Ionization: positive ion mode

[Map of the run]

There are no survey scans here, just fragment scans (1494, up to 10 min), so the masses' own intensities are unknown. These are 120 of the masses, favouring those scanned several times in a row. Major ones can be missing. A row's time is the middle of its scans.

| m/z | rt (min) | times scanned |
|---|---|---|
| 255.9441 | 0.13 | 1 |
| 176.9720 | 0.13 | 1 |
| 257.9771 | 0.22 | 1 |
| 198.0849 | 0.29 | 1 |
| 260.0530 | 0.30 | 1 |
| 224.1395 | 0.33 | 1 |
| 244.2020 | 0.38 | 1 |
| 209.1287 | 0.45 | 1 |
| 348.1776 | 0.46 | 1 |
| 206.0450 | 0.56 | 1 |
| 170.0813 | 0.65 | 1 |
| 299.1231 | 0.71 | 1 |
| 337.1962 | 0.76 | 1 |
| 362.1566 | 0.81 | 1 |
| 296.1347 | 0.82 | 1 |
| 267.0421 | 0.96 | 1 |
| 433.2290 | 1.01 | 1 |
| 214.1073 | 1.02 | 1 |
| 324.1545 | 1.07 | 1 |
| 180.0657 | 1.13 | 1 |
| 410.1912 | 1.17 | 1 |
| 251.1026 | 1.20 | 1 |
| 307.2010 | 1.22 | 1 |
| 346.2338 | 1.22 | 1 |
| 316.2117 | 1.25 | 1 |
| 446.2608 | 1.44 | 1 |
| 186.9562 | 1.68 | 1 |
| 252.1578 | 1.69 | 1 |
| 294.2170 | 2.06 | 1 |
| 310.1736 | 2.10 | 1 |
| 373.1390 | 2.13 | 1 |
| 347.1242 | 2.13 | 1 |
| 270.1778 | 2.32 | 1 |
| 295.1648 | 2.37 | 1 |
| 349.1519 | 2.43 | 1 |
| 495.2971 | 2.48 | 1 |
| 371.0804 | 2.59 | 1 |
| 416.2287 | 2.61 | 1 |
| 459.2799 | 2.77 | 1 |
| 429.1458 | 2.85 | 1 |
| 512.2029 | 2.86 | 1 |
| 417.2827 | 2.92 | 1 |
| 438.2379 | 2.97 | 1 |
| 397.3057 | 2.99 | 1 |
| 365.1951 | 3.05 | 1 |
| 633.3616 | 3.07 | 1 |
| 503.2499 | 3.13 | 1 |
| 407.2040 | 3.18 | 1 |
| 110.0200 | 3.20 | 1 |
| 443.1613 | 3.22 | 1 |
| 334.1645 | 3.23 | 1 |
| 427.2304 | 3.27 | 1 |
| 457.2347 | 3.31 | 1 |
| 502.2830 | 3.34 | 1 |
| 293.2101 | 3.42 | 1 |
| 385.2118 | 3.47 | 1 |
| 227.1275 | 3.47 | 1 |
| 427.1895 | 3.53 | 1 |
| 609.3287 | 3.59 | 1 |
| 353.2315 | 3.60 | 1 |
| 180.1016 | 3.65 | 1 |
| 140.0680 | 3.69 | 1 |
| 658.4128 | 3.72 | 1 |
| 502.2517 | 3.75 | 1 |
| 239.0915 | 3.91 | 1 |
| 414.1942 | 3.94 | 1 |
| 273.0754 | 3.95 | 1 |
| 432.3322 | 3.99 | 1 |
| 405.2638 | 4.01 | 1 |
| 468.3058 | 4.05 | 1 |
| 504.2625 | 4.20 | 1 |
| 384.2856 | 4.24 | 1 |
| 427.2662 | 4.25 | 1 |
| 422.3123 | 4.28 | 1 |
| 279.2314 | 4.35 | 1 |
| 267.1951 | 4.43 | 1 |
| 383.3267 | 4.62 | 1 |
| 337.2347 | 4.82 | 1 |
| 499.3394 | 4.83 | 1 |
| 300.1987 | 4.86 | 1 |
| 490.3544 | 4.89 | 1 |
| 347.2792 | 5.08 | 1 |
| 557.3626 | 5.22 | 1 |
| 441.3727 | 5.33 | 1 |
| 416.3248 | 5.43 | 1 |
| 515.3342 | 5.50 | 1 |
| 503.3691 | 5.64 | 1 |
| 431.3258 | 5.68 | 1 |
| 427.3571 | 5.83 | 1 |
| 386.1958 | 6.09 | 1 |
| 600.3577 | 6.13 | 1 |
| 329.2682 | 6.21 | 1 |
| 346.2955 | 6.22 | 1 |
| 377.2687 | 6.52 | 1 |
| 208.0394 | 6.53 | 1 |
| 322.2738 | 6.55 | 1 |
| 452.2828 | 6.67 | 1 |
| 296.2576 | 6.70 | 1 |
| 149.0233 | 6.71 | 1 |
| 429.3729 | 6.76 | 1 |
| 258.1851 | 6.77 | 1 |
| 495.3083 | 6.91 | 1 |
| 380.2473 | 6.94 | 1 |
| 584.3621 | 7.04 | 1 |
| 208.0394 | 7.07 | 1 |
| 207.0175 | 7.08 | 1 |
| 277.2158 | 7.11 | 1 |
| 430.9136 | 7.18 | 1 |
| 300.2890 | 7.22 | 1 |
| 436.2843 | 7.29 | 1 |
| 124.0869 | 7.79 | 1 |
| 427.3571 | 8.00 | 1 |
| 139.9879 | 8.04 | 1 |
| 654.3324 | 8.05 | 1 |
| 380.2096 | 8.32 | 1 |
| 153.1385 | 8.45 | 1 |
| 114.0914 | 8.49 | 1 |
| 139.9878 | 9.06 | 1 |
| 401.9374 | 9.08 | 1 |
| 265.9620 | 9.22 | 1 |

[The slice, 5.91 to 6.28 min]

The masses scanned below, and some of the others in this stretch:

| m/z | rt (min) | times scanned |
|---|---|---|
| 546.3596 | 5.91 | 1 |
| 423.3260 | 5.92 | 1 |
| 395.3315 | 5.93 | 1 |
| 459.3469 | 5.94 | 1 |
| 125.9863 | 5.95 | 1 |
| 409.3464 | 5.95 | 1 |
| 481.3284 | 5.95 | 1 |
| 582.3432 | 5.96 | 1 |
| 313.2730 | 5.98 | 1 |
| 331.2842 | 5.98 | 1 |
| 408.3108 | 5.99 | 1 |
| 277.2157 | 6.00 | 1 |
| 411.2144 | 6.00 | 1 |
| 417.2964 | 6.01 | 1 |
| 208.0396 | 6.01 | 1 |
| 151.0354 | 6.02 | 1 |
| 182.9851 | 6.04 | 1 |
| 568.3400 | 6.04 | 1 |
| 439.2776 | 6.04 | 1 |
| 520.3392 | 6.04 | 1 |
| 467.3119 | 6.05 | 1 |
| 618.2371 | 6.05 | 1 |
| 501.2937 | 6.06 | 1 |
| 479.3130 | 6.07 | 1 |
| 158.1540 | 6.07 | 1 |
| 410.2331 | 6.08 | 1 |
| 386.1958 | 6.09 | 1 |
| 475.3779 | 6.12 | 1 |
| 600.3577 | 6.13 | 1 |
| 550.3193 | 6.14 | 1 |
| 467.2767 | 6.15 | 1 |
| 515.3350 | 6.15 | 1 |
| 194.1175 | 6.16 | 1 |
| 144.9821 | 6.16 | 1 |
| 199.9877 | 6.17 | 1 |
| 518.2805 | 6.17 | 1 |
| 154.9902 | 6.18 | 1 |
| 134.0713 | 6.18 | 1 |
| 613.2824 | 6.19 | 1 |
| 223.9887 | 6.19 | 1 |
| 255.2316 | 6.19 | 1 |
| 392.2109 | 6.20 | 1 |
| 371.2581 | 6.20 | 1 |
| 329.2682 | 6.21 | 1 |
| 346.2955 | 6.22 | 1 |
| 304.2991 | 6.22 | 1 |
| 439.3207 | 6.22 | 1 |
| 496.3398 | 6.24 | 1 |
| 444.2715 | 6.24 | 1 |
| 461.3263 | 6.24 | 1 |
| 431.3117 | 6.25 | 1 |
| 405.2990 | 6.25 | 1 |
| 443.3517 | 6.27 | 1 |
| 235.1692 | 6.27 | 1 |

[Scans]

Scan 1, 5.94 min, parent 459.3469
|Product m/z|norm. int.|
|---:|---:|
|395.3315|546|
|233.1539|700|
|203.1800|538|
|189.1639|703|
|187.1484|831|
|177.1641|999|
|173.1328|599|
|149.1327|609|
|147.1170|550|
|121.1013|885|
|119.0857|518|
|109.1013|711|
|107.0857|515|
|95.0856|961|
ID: [M+H]+, C29H46O4, CC(=O)C1CCC2(C(=O)O)CCC3(C)C(CCC4C5(C)CCC(O)C(C)(C)C5CCC43C)C12, Platanic acid [level 2]. Compound class: Lipids and lipid-like molecules / Steroids and steroid derivatives.
Annotated peaks:
  395.3315 = C28H43O+ (loss of CH2O2 + H2O)
  233.1539 = C15H21O2+
  203.1800 = C15H23+
  189.1639 = C14H21+
  187.1484 = C14H19+
  177.1641 = C13H21+
  173.1328 = C13H17+
  149.1327 = C11H17+
  147.1170 = C11H15+
  121.1013 = C9H13+
  119.0857 = C9H11+
  109.1013 = C8H13+
  107.0857 = C8H11+
  95.0856 = C7H11+

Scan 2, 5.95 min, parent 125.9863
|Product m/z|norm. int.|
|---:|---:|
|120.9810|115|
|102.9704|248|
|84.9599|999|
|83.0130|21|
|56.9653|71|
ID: Probably not a sample metabolite as such: calcium adduct ion, CaC3H4NO2+.

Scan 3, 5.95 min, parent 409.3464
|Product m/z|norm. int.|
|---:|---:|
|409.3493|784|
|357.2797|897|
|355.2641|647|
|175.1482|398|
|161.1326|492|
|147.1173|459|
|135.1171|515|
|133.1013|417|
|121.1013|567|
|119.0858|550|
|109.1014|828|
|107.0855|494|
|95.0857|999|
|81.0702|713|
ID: By mass alone: 161.1326 C12H17+, 147.1173 C11H15+, 135.1171 C10H15+, 133.1013 C10H13+, 121.1013 C9H13+, 119.0858 C9H11+, 109.1014 C8H13+, 107.0855 C8H11+, 95.0857 C7H11+, 81.0702 C6H9+.

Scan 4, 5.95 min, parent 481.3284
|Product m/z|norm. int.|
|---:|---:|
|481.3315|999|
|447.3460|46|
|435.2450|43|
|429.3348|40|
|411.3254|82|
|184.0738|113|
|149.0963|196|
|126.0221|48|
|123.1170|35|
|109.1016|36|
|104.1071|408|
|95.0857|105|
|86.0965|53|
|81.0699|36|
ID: Elutes with scan 1, and the two masses fit one molecule, C29H46O4, as [M+H]+ there and [M+Na]+ here. Going by this scan only: By mass alone: 149.0963 C10H13O+, 123.1170 C9H15+, 109.1016 C8H13+, 104.1071 C5H14NO+, 95.0857 C7H11+, 86.0965 C5H12N+, 81.0699 C6H9+. Often a marker: 104.1071 (choline); isomers are possible.

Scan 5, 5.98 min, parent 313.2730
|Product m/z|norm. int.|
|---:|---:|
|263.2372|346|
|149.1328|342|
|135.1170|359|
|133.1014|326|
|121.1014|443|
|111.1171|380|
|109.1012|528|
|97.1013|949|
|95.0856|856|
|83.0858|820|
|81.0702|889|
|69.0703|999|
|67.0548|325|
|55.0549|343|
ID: A weak lead: FA 18:1;O methyl ester, C19H36O3, [M+H]+.
Annotated peaks:
  263.2372 = C18H31O+
  149.1328 = C11H17+
  135.1170 = C10H15+
  133.1014 = C10H13+
  121.1014 = C9H13+
  111.1171 = C8H15+
  109.1012 = C8H13+
  97.1013 = C7H13+
  95.0856 = C7H11+
  83.0858 = C6H11+
  81.0702 = C6H9+
  69.0703 = C5H9+
  67.0548 = C5H7+
  55.0549 = C4H7+

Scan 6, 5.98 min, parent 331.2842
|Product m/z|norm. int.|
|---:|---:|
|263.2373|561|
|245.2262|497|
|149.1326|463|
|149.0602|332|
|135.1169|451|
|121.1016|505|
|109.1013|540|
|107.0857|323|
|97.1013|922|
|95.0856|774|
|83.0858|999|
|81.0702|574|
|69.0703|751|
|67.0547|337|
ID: C19H39O4+; most likely C19H38O4 as [M+H]+. No structure assigned. Likely class: Fatty Acyls.
Annotated peaks:
  263.2373 = C18H31O+
  245.2262 = C18H29+
  149.1326 = C11H17+
  135.1169 = C10H15+
  121.1016 = C9H13+
  109.1013 = C8H13+
  107.0857 = C8H11+
  97.1013 = C7H13+
  95.0856 = C7H11+
  83.0858 = C6H11+
  81.0702 = C6H9+
  69.0703 = C5H9+
  67.0547 = C5H7+
Ranked candidates for C19H38O4 [M+H]+:
  methyl 9,18-dihydroxyoctadecanoate, COC(=O)CCCCCCCC(O)CCCCCCCCCO: 18%
  methyl 10,18-dihydroxyoctadecanoate, COC(=O)CCCCCCCCC(O)CCCCCCCCO: 16%
  methyl 9,10-dihydroxyoctadecanoate, CCCCCCCCC(O)C(O)CCCCCCCC(=O)OC: 4%
  something else: 62%

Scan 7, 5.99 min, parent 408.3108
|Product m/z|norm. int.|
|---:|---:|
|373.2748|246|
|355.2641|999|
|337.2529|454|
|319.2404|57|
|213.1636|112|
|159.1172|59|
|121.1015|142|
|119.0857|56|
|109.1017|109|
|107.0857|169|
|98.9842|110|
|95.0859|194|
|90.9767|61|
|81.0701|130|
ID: Tentatively 7alpha-hydroxy-3-oxo-5beta-cholan-24-oate, CC(CCC(=O)O)C1CCC2C3C(O)CC4CC(=O)CCC4(C)C3CCC12C or a related isomer (C24H38O4, [M+NH4]+). Likely class: Steroids and steroid derivatives.
Annotated peaks:
  373.2748 = C24H37O3+ (loss of H2O + NH3)
  355.2641 = C24H35O2+ (loss of 2 H2O + NH3)
  337.2529 = C24H33O+
  213.1636 = C16H21+
  159.1172 = C12H15+
  121.1015 = C9H13+
  119.0857 = C9H11+
  109.1017 = C8H13+
  107.0857 = C8H11+
  95.0859 = C7H11+
  81.0701 = C6H9+

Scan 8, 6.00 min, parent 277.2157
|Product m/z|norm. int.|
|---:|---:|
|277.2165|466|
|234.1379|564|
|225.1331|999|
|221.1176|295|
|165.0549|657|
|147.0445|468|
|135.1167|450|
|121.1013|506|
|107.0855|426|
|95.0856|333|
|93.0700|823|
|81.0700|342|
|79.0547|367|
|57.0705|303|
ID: Best ion formula, uncertain: C18H29O2+.
Annotated peaks:
  277.2165 = C18H29O2+ (precursor)
  135.1167 = C10H15+
  121.1013 = C9H13+
  107.0855 = C8H11+
  95.0856 = C7H11+
  93.0700 = C7H9+
  81.0700 = C6H9+
  79.0547 = C6H7+
  57.0705 = C4H9+

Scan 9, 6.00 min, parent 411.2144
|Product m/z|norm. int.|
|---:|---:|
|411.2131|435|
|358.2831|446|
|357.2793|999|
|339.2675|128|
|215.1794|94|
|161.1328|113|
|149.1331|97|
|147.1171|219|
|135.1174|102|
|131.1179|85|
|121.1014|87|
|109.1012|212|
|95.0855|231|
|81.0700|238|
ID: Best ion formula, uncertain: C23H32NaO5+. This scan alone may not settle the call.

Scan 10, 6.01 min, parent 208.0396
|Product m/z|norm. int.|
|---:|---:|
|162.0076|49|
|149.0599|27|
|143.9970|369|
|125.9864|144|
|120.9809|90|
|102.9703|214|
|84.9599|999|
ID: Probably not a sample metabolite as such: calcium adduct ion, CaC7H10N3O2+.

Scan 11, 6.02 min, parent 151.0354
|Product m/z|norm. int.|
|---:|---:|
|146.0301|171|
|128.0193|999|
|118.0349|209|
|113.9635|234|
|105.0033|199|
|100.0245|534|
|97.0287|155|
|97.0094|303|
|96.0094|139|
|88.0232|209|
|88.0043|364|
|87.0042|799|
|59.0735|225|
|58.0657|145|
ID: Probably not a sample metabolite as such: magnesium adduct ion, MgC5H7N2O2+.

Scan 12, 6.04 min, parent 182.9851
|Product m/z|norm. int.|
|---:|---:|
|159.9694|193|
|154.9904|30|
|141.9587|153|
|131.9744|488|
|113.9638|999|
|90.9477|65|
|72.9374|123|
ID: Likely inorganic or metal-containing ion.

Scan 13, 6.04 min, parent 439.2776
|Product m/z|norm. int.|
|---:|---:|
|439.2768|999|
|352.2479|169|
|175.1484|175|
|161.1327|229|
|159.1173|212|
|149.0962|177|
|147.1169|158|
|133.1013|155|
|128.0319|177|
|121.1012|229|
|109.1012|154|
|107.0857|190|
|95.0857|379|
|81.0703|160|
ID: Best ion formula, uncertain: C21H40N2NaO6+.
Annotated peaks:
  439.2768 = C21H40N2NaO6+ (precursor)
  175.1484 = C13H19+
  161.1327 = C12H17+
  159.1173 = C12H15+
  149.0962 = C10H13O+
  147.1169 = C11H15+
  133.1013 = C10H13+
  128.0319 = C3H7NNaO3+
  121.1012 = C9H13+
  109.1012 = C8H13+
  107.0857 = C8H11+
  95.0857 = C7H11+
  81.0703 = C6H9+

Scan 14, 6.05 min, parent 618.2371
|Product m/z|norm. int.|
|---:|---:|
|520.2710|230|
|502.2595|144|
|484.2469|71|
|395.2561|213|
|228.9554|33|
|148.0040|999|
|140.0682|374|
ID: Tentatively 3-Sulfocholyltaurine, CC(CCC(=O)NCCS(=O)(=O)O)C1CCC2C3C(O)CC4CC(OS(=O)(=O)O)CCC4(C)C3CC(O)C12C or a related isomer (C26H45NO10S2, [M+Na]+). Likely class: Steroids and steroid derivatives.
Annotated peaks:
  520.2710 = C26H43NNaO6S+ (loss of H2O4S)
  140.0682 = C5H11NNaO2+
Ranked candidates for C26H45NO10S2 [M+Na]+:
  3-Sulfocholyltaurine, CC(CCC(=O)NCCS(=O)(=O)O)C1CCC2C3C(O)CC4CC(OS(=O)(=O)O)CCC4(C)C3CC(O)C12C: 13%
  CC(CCC(=O)NCCS(=O)(=O)O)C1CCC2C3C(OS(=O)(=O)O)CC4CC(O)CCC4(C)C3CC(O)C12C: 9%
  CC(CCC(=O)NCCS(=O)(=O)O)C1CCC2C3C(OS(=O)(=O)O)C(O)C4CC(O)CCC4(C)C3CCC12C: 7%
  something else: 71%

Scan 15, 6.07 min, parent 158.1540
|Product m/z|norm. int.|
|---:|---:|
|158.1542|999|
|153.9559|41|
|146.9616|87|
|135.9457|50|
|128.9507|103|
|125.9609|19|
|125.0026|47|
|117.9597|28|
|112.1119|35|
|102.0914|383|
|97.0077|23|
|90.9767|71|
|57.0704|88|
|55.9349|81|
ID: C9H20NO+; most likely C9H19NO as [M+H]+. No structure assigned.

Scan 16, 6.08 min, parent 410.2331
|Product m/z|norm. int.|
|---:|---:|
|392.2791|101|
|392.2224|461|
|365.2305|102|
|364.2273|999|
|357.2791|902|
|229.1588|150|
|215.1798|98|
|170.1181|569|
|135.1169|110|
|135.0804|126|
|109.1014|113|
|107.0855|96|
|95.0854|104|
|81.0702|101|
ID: Best ion formula, uncertain: C25H32NO4+.
Annotated peaks:
  392.2224 = C25H30NO3+ (loss of H2O)
  364.2273 = C24H30NO2+ (loss of CH2O2)
  229.1588 = C16H21O+
  215.1798 = C16H23+
  170.1181 = C9H16NO2+
  135.1169 = C10H15+
  135.0804 = C9H11O+
  109.1014 = C8H13+
  107.0855 = C8H11+
  95.0854 = C7H11+
  81.0702 = C6H9+

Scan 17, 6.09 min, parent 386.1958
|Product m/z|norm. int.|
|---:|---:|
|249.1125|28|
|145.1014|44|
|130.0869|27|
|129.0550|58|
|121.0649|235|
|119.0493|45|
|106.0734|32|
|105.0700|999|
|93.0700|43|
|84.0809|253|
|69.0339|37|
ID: Best ion formula, uncertain: C22H28NO5+.
Annotated peaks:
  145.1014 = C11H13+
  129.0550 = C6H9O3+
  121.0649 = C8H9O+
  119.0493 = C8H7O+
  105.0700 = C8H9+
  93.0700 = C7H9+

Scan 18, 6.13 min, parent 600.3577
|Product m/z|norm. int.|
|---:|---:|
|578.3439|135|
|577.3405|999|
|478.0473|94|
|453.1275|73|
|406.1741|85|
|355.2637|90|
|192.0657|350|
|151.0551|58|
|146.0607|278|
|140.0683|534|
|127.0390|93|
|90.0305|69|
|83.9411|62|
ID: By mass alone: 151.0551 C12H7+, 127.0390 C6H7O3+.

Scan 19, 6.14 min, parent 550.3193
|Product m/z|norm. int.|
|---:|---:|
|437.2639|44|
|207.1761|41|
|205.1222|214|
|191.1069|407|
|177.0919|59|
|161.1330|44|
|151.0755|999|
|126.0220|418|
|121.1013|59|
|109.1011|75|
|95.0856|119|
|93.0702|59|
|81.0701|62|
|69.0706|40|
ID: C30H48NO6S+; most likely C30H47NO6S as [M+H]+. No structure assigned. Likely class: Prenol lipids.
Annotated peaks:
  205.1222 = C13H17O2+
  191.1069 = C12H15O2+
  177.0919 = C11H13O2+
  161.1330 = C12H17+
  151.0755 = C9H11O2+
  126.0220 = C2H8NO3S+
  121.1013 = C9H13+
  109.1011 = C8H13+
  95.0856 = C7H11+
  93.0702 = C7H9+
  81.0701 = C6H9+
  69.0706 = C5H9+

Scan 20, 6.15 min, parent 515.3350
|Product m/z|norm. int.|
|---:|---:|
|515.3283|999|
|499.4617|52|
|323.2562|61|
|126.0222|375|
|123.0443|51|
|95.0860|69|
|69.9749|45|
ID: By mass alone: 123.0443 C7H7O2+, 95.0860 C7H11+.

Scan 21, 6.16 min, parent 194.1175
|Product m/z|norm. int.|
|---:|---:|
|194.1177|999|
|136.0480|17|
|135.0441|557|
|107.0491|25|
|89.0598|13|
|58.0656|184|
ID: Tentatively (4-carboxyphenyl)methyl-trimethylazanium, C[N+](C)(C)Cc1ccc(C(=O)O)cc1 (C11H16NO2, [M]+).
Annotated peaks:
  194.1177 = C11H16NO2+ (precursor)
  135.0441 = C8H7O2+ (loss of C3H9N)
  107.0491 = C7H7O+ (loss of C4H9NO)
  58.0656 = C3H8N+
Ranked candidates for C11H16NO2 [M]+:
  (4-carboxyphenyl)methyl-trimethylazanium, C[N+](C)(C)Cc1ccc(C(=O)O)cc1: 58%
  (3-carboxyphenyl)methyl-trimethylazanium, C[N+](C)(C)Cc1cccc(C(=O)O)c1: 6%
  something else: 36%

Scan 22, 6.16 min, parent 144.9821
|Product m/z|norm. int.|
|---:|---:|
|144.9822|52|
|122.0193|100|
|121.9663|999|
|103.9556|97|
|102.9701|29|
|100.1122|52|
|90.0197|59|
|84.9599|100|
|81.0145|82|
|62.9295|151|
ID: Likely inorganic or metal-containing ion.

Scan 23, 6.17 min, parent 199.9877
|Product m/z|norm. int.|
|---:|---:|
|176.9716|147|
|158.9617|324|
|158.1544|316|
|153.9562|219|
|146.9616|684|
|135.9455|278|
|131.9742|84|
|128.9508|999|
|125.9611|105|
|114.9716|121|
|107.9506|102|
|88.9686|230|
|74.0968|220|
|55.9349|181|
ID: Likely inorganic or metal-containing ion.

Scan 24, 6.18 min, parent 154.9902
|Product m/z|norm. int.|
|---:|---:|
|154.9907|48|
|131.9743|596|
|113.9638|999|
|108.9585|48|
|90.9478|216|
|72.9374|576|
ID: Likely inorganic or metal-containing ion.

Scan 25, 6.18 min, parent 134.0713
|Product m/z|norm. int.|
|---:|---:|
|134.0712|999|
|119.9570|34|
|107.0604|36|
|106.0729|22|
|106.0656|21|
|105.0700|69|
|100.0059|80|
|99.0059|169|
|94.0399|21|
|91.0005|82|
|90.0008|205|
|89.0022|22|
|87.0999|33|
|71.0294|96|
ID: Composition C7H8N3+; not identified further. This scan alone may not settle the call.

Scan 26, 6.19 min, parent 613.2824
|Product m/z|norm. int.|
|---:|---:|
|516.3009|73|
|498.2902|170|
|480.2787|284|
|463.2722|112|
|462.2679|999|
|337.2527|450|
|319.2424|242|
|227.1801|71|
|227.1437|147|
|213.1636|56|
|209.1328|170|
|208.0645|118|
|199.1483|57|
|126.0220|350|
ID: Composition C26H49N2O10S2+; not identified further. Likely class: Steroids and steroid derivatives.
Annotated peaks:
  516.3009 = C26H46NO7S+ (loss of H3NO3S)
  498.2902 = C23H48NO6S2+
  480.2787 = C22H42NO10+
  227.1801 = C17H23+
  227.1437 = C16H19O+
  213.1636 = C16H21+
  208.0645 = C7H14NO4S+
  199.1483 = C15H19+
  126.0220 = C2H8NO3S+

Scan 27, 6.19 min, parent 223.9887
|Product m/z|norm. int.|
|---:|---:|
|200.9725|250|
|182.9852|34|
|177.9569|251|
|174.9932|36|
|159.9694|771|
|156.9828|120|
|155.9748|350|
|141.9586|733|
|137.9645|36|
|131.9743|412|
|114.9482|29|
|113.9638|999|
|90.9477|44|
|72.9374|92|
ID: Likely inorganic or metal-containing ion.

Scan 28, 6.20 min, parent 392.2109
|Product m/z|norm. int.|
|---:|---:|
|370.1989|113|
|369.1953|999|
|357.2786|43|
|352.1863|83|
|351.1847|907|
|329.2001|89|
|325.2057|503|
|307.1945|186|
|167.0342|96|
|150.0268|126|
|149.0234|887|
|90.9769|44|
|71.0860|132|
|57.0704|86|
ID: By mass alone: 71.0860 C5H11+, 57.0704 C4H9+.

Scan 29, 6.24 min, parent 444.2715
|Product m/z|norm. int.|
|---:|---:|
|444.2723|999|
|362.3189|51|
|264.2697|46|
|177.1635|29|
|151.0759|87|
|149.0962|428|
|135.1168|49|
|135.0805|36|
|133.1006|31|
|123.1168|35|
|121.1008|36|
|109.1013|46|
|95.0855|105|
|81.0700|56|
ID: By mass alone: 151.0759 C9H11O2+, 149.0962 C10H13O+, 135.1168 C10H15+, 135.0805 C9H11O+, 123.1168 C9H15+, 121.1008 C9H13+, 109.1013 C8H13+, 95.0855 C7H11+, 81.0700 C6H9+. Tentative formulas, best first: C19H43NO8P+, score 0.23.

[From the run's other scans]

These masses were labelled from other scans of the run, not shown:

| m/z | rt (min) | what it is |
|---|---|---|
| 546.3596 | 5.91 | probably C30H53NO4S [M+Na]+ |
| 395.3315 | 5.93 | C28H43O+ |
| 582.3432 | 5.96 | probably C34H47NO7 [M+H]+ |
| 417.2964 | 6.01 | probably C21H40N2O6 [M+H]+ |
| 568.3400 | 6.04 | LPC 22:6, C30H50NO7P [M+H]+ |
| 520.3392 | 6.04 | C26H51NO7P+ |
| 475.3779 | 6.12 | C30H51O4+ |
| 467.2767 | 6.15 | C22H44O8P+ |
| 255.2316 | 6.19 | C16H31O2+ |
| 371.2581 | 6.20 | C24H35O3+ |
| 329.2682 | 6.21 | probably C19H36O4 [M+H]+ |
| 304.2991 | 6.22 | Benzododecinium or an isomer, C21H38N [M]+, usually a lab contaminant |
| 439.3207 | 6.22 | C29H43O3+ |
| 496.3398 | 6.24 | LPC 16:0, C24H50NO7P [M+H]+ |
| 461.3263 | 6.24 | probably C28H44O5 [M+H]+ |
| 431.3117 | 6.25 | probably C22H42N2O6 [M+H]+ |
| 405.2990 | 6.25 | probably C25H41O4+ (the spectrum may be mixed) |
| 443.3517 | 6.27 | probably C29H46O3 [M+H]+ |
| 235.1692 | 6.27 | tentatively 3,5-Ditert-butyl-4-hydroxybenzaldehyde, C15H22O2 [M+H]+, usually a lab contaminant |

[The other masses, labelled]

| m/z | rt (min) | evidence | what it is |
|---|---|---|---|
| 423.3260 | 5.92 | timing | probably [M+H-2H2O]+ of the molecule that gives 459.3469 (putatively Platanic acid) |
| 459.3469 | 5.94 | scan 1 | putatively Platanic acid, C29H46O4 [M+H]+ |
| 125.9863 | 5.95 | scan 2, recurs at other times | probably a calcium adduct ion (perhaps background, or a peak's tail) |
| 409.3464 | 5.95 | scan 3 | unknown |
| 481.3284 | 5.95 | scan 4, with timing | probably [M+Na]+ of the molecule that gives 459.3469 (putatively Platanic acid) |
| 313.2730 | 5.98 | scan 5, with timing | tentatively FA 18:1;O methyl ester, C19H36O3 [M+H]+, though it may just be [M+H-H2O]+ of the molecule that gives 331.2842 (C19H38O4) |
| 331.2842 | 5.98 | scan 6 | probably C19H38O4 [M+H]+ |
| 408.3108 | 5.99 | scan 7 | tentatively 7alpha-hydroxy-3-oxo-5beta-cholan-24-oate or an isomer, C24H38O4 [M+NH4]+ |
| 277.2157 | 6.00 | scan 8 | tentatively C18H29O2+ |
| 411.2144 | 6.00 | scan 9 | tentatively C23H32NaO5+ |
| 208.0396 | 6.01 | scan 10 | probably a calcium adduct ion |
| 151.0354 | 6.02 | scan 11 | probably a magnesium adduct ion |
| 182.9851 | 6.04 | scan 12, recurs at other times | probably an inorganic or metal-containing ion (perhaps background, or a peak's tail) |
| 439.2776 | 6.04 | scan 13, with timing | probably [M+Na]+ of the molecule that gives 417.2964 (C21H40N2O6) |
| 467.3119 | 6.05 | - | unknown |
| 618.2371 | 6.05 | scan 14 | tentatively 3-Sulfocholyltaurine or an isomer, C26H45NO10S2 [M+Na]+ |
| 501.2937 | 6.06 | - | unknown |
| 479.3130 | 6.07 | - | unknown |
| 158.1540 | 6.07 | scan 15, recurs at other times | probably C9H19NO [M+H]+ (perhaps background, or a peak's tail) |
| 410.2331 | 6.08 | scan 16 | tentatively C25H32NO4+ |
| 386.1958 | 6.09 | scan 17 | tentatively C22H28NO5+ |
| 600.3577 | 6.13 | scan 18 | unknown |
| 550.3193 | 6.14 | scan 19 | probably C30H47NO6S [M+H]+ |
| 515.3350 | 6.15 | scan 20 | unknown |
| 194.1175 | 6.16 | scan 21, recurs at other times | tentatively (4-carboxyphenyl)methyl-trimethylazanium, C11H16NO2 [M]+, usually a lab contaminant (perhaps background, or a peak's tail) |
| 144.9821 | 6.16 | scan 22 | probably an inorganic or metal-containing ion |
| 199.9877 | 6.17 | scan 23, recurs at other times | probably an inorganic or metal-containing ion (perhaps background, or a peak's tail) |
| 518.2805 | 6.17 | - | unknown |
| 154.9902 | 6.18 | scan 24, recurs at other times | probably an inorganic or metal-containing ion (perhaps background, or a peak's tail) |
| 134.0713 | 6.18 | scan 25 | probably C7H8N3+ |
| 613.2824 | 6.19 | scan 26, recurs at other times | C26H49N2O10S2+ (perhaps background, or a peak's tail) |
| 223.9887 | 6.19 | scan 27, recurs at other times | probably an inorganic or metal-containing ion (perhaps background, or a peak's tail) |
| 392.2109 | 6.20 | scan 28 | unknown |
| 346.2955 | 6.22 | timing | probably [M+NH4]+ of the molecule that gives 329.2682 (C19H36O4) |
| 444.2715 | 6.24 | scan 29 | unknown |

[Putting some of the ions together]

- At 5.94 min, 3 masses probably come from one molecule, putatively Platanic acid (C29H46O4): 459.3469 [M+H]+, 481.3284 [M+Na]+ and 423.3260 [M+H-2H2O]+.
- At 6.01 min, 2 masses probably come from one molecule, C21H40N2O6: 417.2964 [M+H]+ and 439.2776 [M+Na]+.
- At 6.21 min, 2 masses probably come from one molecule, C19H36O4: 329.2682 [M+H]+ and 346.2955 [M+NH4]+.